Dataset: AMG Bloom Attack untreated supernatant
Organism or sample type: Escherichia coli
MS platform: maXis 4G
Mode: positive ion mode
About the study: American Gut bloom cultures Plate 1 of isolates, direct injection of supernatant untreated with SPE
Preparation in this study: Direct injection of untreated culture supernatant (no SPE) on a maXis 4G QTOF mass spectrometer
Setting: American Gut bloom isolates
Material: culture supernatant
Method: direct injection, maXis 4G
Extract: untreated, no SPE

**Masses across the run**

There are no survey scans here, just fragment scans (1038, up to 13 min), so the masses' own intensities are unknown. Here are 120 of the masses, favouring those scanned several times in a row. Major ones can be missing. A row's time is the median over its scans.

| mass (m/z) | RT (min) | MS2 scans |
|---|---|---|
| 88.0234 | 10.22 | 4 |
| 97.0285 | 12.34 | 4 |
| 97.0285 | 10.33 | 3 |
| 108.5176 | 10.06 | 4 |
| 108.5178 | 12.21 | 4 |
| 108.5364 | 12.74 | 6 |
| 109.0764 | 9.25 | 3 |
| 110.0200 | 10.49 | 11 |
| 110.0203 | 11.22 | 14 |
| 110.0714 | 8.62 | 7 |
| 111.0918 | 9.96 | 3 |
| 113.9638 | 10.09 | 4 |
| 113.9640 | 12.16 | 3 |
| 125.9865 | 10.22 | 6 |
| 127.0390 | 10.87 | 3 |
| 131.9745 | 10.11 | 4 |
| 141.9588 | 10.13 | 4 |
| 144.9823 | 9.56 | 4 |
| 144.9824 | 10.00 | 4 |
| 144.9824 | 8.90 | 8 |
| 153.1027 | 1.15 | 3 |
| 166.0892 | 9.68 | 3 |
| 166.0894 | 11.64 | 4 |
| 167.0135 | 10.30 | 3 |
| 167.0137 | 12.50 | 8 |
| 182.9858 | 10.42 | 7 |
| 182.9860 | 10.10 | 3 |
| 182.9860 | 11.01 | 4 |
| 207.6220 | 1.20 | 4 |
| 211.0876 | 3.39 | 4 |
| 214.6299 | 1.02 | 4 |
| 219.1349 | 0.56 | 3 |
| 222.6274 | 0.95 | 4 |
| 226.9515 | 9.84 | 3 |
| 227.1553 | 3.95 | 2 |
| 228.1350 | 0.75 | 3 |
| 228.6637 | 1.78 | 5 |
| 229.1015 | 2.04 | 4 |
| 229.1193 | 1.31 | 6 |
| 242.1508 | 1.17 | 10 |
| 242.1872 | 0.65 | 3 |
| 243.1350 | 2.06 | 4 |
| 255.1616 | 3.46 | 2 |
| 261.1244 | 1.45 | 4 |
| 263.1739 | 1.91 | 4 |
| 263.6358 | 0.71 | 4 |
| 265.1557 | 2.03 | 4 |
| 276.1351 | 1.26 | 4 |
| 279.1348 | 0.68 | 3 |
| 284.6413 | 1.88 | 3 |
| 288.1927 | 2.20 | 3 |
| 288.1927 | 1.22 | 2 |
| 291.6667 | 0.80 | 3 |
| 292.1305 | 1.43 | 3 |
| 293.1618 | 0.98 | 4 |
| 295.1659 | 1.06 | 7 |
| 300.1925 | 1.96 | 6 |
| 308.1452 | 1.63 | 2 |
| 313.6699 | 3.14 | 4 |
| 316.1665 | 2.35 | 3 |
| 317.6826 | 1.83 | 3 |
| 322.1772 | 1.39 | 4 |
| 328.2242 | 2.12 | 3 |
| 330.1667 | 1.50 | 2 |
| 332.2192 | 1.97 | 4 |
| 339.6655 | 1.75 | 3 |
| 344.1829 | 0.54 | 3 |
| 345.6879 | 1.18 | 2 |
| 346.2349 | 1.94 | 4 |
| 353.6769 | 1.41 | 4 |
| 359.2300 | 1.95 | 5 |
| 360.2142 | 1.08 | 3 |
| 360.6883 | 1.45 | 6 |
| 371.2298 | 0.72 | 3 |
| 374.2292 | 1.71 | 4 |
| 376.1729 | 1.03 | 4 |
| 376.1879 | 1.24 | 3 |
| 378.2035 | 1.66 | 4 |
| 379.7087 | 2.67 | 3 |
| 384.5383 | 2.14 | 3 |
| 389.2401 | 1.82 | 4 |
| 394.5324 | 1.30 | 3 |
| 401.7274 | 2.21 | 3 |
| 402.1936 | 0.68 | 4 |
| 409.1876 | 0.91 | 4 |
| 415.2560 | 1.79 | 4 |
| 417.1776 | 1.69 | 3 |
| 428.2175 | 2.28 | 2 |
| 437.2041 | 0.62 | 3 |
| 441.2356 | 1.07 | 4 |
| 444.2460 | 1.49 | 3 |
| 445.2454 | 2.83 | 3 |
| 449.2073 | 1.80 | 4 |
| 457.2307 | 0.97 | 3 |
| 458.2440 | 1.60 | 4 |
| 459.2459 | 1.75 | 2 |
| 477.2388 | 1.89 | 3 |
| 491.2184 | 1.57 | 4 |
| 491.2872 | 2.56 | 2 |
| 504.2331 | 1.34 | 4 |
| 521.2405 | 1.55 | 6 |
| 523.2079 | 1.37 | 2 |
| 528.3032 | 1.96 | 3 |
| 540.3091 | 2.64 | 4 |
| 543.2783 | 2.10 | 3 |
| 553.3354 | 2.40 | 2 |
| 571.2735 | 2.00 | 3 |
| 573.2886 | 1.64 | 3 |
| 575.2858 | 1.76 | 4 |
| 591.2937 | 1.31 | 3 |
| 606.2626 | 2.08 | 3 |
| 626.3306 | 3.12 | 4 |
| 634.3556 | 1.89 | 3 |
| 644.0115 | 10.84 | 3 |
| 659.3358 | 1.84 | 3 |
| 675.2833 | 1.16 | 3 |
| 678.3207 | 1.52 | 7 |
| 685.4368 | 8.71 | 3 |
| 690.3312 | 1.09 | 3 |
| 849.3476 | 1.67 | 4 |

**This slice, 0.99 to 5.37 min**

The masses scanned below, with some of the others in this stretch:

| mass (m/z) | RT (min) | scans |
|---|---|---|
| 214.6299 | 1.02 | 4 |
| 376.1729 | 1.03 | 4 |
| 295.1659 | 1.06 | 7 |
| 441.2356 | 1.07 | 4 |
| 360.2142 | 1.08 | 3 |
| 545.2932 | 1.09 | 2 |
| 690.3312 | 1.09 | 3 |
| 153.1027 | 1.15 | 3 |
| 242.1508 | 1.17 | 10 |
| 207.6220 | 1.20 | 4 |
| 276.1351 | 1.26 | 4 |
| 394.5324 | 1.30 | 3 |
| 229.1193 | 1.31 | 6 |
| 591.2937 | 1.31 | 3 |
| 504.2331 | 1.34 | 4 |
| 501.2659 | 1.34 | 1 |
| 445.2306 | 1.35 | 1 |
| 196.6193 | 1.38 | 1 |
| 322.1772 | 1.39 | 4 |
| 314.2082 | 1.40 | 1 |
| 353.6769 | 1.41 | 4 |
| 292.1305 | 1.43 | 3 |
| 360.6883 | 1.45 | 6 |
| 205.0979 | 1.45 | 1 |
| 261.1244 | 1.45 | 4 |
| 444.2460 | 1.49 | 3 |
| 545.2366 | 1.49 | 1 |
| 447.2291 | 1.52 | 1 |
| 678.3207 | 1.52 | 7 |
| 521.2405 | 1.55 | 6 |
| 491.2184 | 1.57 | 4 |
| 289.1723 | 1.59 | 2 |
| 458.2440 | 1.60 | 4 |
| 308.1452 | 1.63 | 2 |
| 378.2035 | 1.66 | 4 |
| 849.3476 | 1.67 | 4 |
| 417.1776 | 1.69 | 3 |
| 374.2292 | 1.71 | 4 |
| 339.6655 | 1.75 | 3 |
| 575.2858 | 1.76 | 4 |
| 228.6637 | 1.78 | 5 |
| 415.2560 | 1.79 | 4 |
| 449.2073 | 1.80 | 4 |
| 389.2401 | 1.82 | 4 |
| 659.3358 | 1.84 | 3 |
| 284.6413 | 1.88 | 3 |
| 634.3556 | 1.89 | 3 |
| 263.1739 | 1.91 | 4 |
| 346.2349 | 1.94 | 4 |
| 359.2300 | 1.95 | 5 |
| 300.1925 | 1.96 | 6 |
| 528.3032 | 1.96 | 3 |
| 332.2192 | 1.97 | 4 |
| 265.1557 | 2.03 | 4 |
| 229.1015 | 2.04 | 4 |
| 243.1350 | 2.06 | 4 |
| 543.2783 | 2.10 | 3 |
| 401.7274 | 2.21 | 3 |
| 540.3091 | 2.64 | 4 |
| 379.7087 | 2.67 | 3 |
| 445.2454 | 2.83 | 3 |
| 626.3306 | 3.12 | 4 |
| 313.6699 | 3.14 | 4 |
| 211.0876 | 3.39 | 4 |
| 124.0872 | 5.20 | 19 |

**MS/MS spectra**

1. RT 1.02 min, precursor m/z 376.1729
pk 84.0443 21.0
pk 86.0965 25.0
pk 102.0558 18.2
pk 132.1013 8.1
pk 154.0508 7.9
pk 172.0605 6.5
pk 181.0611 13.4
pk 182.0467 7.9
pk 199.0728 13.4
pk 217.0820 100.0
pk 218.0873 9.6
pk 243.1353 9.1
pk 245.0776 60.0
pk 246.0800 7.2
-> Ion C15H26N3O8+, likely [M+H]+ of C15H25N3O8; structure open. Class: Polypeptides.
Structure candidates for C15H25N3O8 [M+H]+, most likely first: 0.10 Asp-Glu-Leu, CC(C)CC(NC(=O)C(CCC(=O)O)NC(=O)C(N)CC(=O)O)C(=O)O; 0.07 Asp-Glu-Ile, CCC(C)C(NC(=O)C(CCC(=O)O)NC(=O)C(N)CC(=O)O)C(=O)O; 0.04 Glu-Asp-Ile, CCC(C)C(NC(=O)C(CC(=O)O)NC(=O)C(N)CCC(=O)O)C(=O)O; 0.79 not listed
Peak formulas, by exact mass: 245.0776 C9H13N2O6+; 243.1353 C11H19N2O4+; 217.0820 C8H13N2O5+; 199.0728 C8H11N2O4+; 181.0611 C8H9N2O3+; 172.0605 C7H10NO4+; 154.0508 C7H8NO3+; 132.1013 C6H14NO2+; 102.0558 C4H8NO2+; 86.0965 C5H12N+; 84.0443 C4H6NO+

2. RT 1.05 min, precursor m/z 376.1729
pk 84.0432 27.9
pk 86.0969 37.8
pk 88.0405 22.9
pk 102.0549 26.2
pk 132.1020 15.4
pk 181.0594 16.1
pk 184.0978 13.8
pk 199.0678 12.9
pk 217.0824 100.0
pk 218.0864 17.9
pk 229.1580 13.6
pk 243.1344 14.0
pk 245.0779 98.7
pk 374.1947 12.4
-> Ion C15H26N3O8+, likely [M+H]+ of C15H25N3O8; structure open. Class: Polypeptides.
Peak formulas, by exact mass: 245.0779 C9H13N2O6+; 243.1344 C11H19N2O4+; 229.1580 C14H19N3+•; 217.0824 C8H13N2O5+; 184.0978 C9H14NO3+; 132.1020 C6H14NO2+; 102.0549 C4H8NO2+; 88.0405 C3H6NO2+; 86.0969 C5H12N+

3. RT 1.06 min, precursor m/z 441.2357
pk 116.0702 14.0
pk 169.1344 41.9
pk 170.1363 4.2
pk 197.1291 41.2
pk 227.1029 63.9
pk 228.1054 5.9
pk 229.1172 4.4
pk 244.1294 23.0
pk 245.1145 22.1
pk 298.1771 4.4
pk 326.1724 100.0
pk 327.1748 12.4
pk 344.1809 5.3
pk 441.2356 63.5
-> Ion C20H33N4O7+, likely [M+H]+ of C20H32N4O7; structure open.
Structure candidates for C20H32N4O7 [M+H]+, most likely first: 0.14 CC(C)C(NC(=O)C1CCCN1)C(=O)NC(CCC(=O)O)C(=O)N1CCCC1C(=O)O (in silico); 0.86 not listed
Peak formulas, by exact mass: 441.2356 C20H33N4O7+ (precursor); 344.1809 C15H26N3O6+ loss of C5H7NO; 326.1724 C15H24N3O5+; 298.1771 C14H24N3O4+; 245.1145 C10H17N2O5+; 244.1294 C10H18N3O4+; 227.1029 C10H15N2O4+; 197.1291 C10H17N2O2+; 169.1344 C9H17N2O+; 116.0702 C5H10NO2+

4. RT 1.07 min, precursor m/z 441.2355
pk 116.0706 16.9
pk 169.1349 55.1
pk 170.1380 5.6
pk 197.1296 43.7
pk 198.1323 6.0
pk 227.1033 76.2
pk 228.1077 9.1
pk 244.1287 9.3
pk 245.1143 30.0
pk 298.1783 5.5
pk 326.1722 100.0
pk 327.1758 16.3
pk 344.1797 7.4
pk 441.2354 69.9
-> Ion C20H33N4O7+, likely [M+H]+ of C20H32N4O7; structure open.
Structure candidates for C20H32N4O7 [M+H]+, most likely first: 0.14 CC(C)C(NC(=O)C1CCCN1)C(=O)NC(CCC(=O)O)C(=O)N1CCCC1C(=O)O (in silico); 0.86 not listed
Peak formulas, by exact mass: 441.2354 C20H33N4O7+ (precursor); 326.1722 C15H24N3O5+; 245.1143 C10H17N2O5+; 244.1287 C10H18N3O4+; 227.1033 C10H15N2O4+; 197.1296 C10H17N2O2+; 169.1349 C9H17N2O+; 116.0706 C5H10NO2+

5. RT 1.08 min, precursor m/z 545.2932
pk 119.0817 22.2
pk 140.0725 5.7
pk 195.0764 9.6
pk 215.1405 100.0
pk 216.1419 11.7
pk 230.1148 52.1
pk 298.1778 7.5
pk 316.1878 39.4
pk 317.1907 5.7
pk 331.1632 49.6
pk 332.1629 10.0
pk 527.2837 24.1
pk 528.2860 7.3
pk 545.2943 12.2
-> Ion C23H41N6O9+, likely [M+H]+ of C23H40N6O9; structure open. Class: Carboxylic acids and derivatives.
Structure candidates for C23H40N6O9 [M+H]+, most likely first: 0.22 CC(C)C(NC(=O)C1CCCN1C(=O)C(NC(=O)C(CCC(N)=O)NC(=O)C(N)C(C)O)C(C)O)C(=O)O (in silico); 0.78 not listed
Peak formulas, by exact mass: 545.2943 C23H41N6O9+ (precursor); 527.2837 C23H39N6O8+ loss of H2O; 332.1629 C19H24O5+•; 331.1632 C13H23N4O6+; 316.1878 C14H26N3O5+; 298.1778 C14H24N3O4+; 230.1148 C9H16N3O4+; 215.1405 C10H19N2O3+; 195.0764 C9H11N2O3+; 119.0817 C4H11N2O2+

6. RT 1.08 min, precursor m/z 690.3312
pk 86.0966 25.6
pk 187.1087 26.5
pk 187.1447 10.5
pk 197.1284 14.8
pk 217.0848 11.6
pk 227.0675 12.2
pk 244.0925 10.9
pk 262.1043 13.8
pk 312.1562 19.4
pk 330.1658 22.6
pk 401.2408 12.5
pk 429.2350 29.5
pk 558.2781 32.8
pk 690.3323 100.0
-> Ion C28H48N7O13+, likely [M+H]+ of C28H47N7O13; structure open.
Peak formulas, by exact mass: 690.3323 C28H48N7O13+ (precursor); 558.2781 C24H40N5O10+; 330.1658 C14H24N3O6+; 244.0925 C9H14N3O5+; 197.1284 C10H17N2O2+; 187.1447 C9H19N2O2+; 187.1087 C8H15N2O3+; 86.0966 C5H12N+

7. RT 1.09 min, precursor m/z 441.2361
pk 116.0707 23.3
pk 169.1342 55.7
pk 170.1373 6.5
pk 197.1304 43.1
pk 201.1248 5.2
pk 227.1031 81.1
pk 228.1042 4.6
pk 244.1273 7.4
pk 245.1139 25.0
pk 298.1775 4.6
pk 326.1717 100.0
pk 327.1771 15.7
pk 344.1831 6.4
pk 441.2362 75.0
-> Ion C20H33N4O7+, likely [M+H]+ of C20H32N4O7; structure open. Class: Polypeptides.
Structure candidates for C20H32N4O7 [M+H]+, most likely first: 0.22 CC(C)C(NC(=O)C1CCCN1)C(=O)NC(CCC(=O)O)C(=O)N1CCCC1C(=O)O (in silico); 0.78 not listed
Peak formulas, by exact mass: 441.2362 C20H33N4O7+ (precursor); 344.1831 C15H26N3O6+ loss of C5H7NO; 326.1717 C15H24N3O5+; 298.1775 C14H24N3O4+; 245.1139 C10H17N2O5+; 227.1031 C10H15N2O4+; 201.1248 C9H17N2O3+; 169.1342 C9H17N2O+; 116.0707 C5H10NO2+

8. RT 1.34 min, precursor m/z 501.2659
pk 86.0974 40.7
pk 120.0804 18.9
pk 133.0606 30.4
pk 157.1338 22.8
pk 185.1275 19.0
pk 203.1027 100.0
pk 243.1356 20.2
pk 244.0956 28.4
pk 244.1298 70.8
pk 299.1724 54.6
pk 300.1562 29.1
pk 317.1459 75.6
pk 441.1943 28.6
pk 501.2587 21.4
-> Best ion formula, uncertain: C21H37N6O8+.
Peak formulas, by exact mass: 317.1459 C12H21N4O6+; 300.1562 C13H22N3O5+; 244.1298 C10H18N3O4+; 203.1027 C8H15N2O4+; 157.1338 C8H17N2O+; 133.0606 C4H9N2O3+; 120.0804 C8H10N+; 86.0974 C5H12N+

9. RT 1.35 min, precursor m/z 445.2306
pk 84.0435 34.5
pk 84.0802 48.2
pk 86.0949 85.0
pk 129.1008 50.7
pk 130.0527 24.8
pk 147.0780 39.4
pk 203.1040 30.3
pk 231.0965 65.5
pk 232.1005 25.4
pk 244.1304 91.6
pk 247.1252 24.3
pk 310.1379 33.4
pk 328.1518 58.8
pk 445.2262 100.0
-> Low-mass fragments fit 84.0802 C5H10N+. Commonly read as 84.0802 (lysine or pipecolate immonium), though other structures fit.

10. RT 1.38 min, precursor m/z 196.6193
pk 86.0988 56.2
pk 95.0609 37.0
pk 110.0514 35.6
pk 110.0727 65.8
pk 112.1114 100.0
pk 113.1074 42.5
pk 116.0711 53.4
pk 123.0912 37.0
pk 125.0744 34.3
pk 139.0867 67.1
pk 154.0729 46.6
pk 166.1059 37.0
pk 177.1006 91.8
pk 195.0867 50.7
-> Not annotated.

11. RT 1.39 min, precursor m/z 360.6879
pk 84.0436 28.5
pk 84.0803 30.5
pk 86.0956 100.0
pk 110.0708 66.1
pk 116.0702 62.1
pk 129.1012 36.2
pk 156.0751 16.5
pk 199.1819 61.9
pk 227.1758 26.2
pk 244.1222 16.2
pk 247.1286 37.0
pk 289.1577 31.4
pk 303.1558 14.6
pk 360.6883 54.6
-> Low-mass fragments fit 116.0702 C5H10NO2+, 110.0708 C5H8N3+, 86.0956 C5H12N+, 84.0803 C5H10N+. Commonly read as 110.0708 (histidine immonium), 86.0956 (leucine or isoleucine immonium), 84.0803 (lysine or pipecolate immonium), though other structures fit.

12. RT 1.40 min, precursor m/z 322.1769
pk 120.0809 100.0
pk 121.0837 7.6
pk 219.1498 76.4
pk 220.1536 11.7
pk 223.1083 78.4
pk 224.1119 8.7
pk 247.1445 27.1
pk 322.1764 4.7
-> Likely Val-Phe-Gly, CC(C)C(N)C(=O)NC(Cc1ccccc1)C(=O)NCC(=O)O or a close isomer (C16H23N3O4, [M+H]+).
Peak formulas, by exact mass: 322.1764 C16H24N3O4+ (precursor); 247.1445 C14H19N2O2+ loss of C2H5NO2; 223.1083 C11H15N2O3+ loss of C5H9NO; 219.1498 C13H19N2O+; 120.0809 C8H10N+

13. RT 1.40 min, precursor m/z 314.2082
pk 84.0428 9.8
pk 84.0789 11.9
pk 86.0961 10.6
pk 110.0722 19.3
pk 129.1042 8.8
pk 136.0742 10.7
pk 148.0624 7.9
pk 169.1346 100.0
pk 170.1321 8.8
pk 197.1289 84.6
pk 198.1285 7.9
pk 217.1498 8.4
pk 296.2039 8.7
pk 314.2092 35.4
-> Ion C15H28N3O4+, likely [M+H]+ of C15H27N3O4; structure open.
Peak formulas, by exact mass: 314.2092 C15H28N3O4+ (precursor); 198.1285 C14H16N+; 197.1289 C10H17N2O2+; 169.1346 C9H17N2O+; 110.0722 C5H8N3+; 86.0961 C5H12N+

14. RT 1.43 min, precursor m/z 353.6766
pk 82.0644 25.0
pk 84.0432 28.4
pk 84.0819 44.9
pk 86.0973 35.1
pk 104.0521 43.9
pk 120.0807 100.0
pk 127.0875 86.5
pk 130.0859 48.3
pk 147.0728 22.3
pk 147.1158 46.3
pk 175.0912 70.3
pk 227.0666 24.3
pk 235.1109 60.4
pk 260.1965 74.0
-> Low-mass fragments fit 127.0875 C6H11N2O+, 120.0807 C8H10N+, 86.0973 C5H12N+, 84.0819 C5H10N+. Commonly read as 120.0807 (phenylalanine immonium), 86.0973 (leucine or isoleucine immonium), 84.0819 (lysine or pipecolate immonium), though other structures fit.

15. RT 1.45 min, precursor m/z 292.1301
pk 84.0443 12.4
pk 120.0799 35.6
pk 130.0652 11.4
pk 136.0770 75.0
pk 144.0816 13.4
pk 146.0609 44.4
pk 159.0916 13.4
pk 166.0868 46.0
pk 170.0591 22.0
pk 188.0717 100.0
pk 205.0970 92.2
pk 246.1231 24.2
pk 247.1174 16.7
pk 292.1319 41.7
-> Likely NC(CO)C(=O)NC(Cc1c[nH]c2ccccc12)C(=O)O or a close isomer (C14H17N3O4, [M+H]+).
Peak formulas, by exact mass: 292.1319 C14H18N3O4+ (precursor); 246.1231 C13H16N3O2+ loss of CH2O2; 205.0970 C11H13N2O2+ loss of C3H5NO2; 188.0717 C11H10NO2+; 166.0868 C9H12NO2+; 159.0916 C10H11N2+; 146.0609 C9H8NO+; 144.0816 C10H10N+; 136.0770 C8H10NO+; 130.0652 C9H8N+; 84.0443 C4H6NO+

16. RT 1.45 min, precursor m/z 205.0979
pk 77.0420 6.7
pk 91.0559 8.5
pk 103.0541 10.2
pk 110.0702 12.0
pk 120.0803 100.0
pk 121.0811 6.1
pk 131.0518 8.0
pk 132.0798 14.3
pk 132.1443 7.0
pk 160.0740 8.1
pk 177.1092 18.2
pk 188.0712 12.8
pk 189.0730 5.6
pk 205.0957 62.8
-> Mass differences fit NH3 to 188.0712. Formula candidates: C11H13N2O2+ 0.77. If right, neutral C11H12N2O2, [M+H]+. Under C11H13N2O2+: assigned product ions: 188.0712 C11H10NO2+, 120.0803 C8H10N+, 103.0541 C8H7+.

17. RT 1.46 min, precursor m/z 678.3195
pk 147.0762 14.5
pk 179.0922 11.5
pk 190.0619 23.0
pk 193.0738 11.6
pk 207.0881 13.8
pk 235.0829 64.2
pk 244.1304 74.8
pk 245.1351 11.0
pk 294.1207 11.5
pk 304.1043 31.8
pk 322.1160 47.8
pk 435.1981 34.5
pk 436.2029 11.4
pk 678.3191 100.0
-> Best ion formula, uncertain: C29H44N9O10+.
Peak formulas, by exact mass: 678.3191 C29H44N9O10+ (precursor); 193.0738 C10H11NO3+•; 190.0619 C9H8N3O2+; 147.0762 C5H11N2O3+

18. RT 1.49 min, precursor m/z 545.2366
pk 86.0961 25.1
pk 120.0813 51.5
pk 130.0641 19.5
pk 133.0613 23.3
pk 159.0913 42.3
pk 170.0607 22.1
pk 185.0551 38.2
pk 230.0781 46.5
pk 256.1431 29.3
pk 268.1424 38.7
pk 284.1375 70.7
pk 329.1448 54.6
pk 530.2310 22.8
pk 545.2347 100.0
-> Best ion formula, uncertain: C25H33N6O8+.
Peak formulas, by exact mass: 545.2347 C25H33N6O8+ (precursor); 329.1448 C13H21N4O6+; 230.0781 C8H12N3O5+; 170.0607 C11H8NO+; 159.0913 C10H11N2+; 133.0613 C4H9N2O3+; 120.0813 C8H10N+; 86.0961 C5H12N+

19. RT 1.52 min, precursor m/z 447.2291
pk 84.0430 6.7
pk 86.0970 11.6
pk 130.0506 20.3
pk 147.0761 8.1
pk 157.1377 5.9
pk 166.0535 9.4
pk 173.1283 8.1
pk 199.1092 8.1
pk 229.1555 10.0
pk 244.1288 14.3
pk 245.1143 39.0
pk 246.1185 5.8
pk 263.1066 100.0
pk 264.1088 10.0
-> Best ion formula, uncertain: C19H35N4O6S+.
Peak formulas, by exact mass: 263.1066 C10H19N2O4S+; 245.1143 C10H17N2O5+; 229.1555 C11H21N2O3+; 199.1092 C9H15N2O3+; 173.1283 C8H17N2O2+; 166.0535 C5H12NO3S+; 147.0761 C5H11N2O3+; 130.0506 C5H8NO3+; 86.0970 C5H12N+

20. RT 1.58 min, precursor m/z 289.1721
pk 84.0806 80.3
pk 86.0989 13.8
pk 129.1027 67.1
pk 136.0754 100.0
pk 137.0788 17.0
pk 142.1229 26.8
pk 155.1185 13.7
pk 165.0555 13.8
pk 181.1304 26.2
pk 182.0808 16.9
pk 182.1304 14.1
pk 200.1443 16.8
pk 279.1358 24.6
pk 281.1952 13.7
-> Low-mass fragments fit 84.0806 C5H10N+. Commonly read as 84.0806 (lysine or pipecolate immonium), though other structures fit.

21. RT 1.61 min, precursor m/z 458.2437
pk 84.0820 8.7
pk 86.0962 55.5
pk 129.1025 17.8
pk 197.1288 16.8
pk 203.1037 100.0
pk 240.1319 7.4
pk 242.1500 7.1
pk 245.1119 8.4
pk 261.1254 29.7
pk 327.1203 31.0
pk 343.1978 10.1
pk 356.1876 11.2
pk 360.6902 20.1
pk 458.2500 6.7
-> Low-mass fragments fit 86.0962 C5H12N+, 84.0820 C5H10N+. Commonly read as 86.0962 (leucine or isoleucine immonium), though other structures fit.

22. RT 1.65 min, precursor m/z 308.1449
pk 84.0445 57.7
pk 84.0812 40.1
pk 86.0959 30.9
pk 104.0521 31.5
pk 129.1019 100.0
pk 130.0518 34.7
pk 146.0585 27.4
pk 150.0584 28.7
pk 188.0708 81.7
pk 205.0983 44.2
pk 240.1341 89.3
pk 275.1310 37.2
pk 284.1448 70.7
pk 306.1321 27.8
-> Low-mass fragments fit 86.0959 C5H12N+, 84.0812 C5H10N+, 84.0445 C4H6NO+. Commonly read as 86.0959 (leucine or isoleucine immonium), 84.0812 (lysine or pipecolate immonium), 84.0445 (glutamate or glutamine fragment), though other structures fit.

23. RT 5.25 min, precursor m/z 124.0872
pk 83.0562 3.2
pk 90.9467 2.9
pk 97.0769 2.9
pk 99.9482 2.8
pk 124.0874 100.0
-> Ion C6H10N3+, likely [M+H]+ of C6H9N3; structure open.

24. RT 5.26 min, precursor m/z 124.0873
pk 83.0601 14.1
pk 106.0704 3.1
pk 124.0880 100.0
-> Ion formula C6H10N3+; adduct and structure open. A better scan would help confirm this.
Peak formulas, by exact mass: 124.0880 C6H10N3+ (precursor); 83.0601 C4H7N2+ loss of C2H3N

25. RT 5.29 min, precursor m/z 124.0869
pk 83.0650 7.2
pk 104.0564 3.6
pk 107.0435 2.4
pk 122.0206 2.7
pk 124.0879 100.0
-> Best ion formula, uncertain: C6H10N3+.

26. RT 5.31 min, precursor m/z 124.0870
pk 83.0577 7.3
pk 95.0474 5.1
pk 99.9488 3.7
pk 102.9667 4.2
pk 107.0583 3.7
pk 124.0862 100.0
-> Ion formula C6H10N3+; adduct and structure open.

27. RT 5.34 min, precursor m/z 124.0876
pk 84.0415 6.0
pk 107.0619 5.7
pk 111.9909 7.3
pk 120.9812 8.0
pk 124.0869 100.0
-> Best ion formula, uncertain: C6H10N3+.

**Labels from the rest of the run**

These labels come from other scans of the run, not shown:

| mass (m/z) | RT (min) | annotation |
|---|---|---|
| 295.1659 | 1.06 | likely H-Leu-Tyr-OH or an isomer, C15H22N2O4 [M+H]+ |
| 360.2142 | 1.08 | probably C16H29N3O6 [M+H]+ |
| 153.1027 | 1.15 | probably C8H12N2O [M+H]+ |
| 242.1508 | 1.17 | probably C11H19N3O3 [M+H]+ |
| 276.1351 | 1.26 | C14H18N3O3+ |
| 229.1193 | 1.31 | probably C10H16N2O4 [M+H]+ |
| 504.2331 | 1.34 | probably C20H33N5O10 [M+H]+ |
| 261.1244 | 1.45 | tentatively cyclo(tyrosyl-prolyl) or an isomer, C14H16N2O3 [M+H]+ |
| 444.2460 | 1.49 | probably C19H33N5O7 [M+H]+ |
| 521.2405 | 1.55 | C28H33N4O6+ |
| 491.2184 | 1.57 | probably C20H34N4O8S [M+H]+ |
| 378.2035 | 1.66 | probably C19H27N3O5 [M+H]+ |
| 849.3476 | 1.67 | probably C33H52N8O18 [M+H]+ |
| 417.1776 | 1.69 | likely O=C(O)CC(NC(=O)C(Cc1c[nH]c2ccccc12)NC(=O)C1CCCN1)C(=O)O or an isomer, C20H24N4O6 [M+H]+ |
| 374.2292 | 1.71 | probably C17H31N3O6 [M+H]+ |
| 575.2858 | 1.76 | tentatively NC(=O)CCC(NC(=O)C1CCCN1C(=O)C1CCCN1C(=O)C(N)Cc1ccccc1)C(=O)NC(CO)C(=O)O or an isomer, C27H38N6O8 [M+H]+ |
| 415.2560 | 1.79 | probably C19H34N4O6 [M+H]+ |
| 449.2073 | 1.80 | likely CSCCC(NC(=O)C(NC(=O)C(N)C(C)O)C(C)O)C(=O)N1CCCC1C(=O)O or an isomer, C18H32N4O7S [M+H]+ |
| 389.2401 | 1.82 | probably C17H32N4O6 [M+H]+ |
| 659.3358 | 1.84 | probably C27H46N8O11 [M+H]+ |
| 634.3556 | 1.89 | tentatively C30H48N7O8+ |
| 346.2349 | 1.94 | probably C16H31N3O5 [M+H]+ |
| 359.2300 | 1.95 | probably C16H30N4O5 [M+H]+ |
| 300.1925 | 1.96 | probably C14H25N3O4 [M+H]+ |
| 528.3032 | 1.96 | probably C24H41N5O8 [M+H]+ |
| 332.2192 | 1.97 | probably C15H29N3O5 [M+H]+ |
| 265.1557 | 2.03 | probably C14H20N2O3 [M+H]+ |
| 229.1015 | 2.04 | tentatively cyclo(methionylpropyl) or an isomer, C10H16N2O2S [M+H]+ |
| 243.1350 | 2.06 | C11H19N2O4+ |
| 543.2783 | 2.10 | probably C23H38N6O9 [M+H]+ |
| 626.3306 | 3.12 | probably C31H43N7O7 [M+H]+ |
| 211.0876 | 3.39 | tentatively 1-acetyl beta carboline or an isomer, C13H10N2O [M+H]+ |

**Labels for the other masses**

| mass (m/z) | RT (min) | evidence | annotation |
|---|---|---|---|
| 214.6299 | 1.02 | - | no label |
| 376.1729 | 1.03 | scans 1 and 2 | probably C15H25N3O8 [M+H]+ |
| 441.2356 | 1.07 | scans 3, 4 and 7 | probably C20H32N4O7 [M+H]+ |
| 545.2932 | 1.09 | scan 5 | probably C23H40N6O9 [M+H]+ |
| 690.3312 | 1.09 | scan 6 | probably C28H47N7O13 [M+H]+ |
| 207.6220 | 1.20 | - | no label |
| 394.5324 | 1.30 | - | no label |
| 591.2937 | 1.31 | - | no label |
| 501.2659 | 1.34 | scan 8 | tentatively C21H37N6O8+ |
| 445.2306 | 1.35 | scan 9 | no label |
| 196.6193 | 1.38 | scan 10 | no label |
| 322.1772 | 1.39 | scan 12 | likely Val-Phe-Gly or an isomer, C16H23N3O4 [M+H]+ |
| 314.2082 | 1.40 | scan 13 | probably C15H27N3O4 [M+H]+ |
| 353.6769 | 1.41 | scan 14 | no label |
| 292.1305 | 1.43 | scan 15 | likely NC(CO)C(=O)NC(Cc1c[nH]c2ccccc12)C(=O)O or an isomer, C14H17N3O4 [M+H]+ |
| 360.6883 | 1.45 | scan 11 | no label |
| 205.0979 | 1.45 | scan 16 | no label |
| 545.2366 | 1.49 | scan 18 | tentatively C25H33N6O8+ |
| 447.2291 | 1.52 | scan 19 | tentatively C19H35N4O6S+ |
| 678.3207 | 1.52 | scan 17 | tentatively C29H44N9O10+ |
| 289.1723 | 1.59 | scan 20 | no label |
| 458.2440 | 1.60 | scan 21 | no label |
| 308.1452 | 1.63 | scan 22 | no label |
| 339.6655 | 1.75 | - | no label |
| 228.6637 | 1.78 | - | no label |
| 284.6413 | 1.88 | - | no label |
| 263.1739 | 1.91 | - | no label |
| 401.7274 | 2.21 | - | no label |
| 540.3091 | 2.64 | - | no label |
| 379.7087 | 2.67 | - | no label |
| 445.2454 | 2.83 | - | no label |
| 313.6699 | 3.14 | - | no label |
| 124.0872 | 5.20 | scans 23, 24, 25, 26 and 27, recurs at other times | probably C6H9N3 [M+H]+ (perhaps background, or a peak's tail) |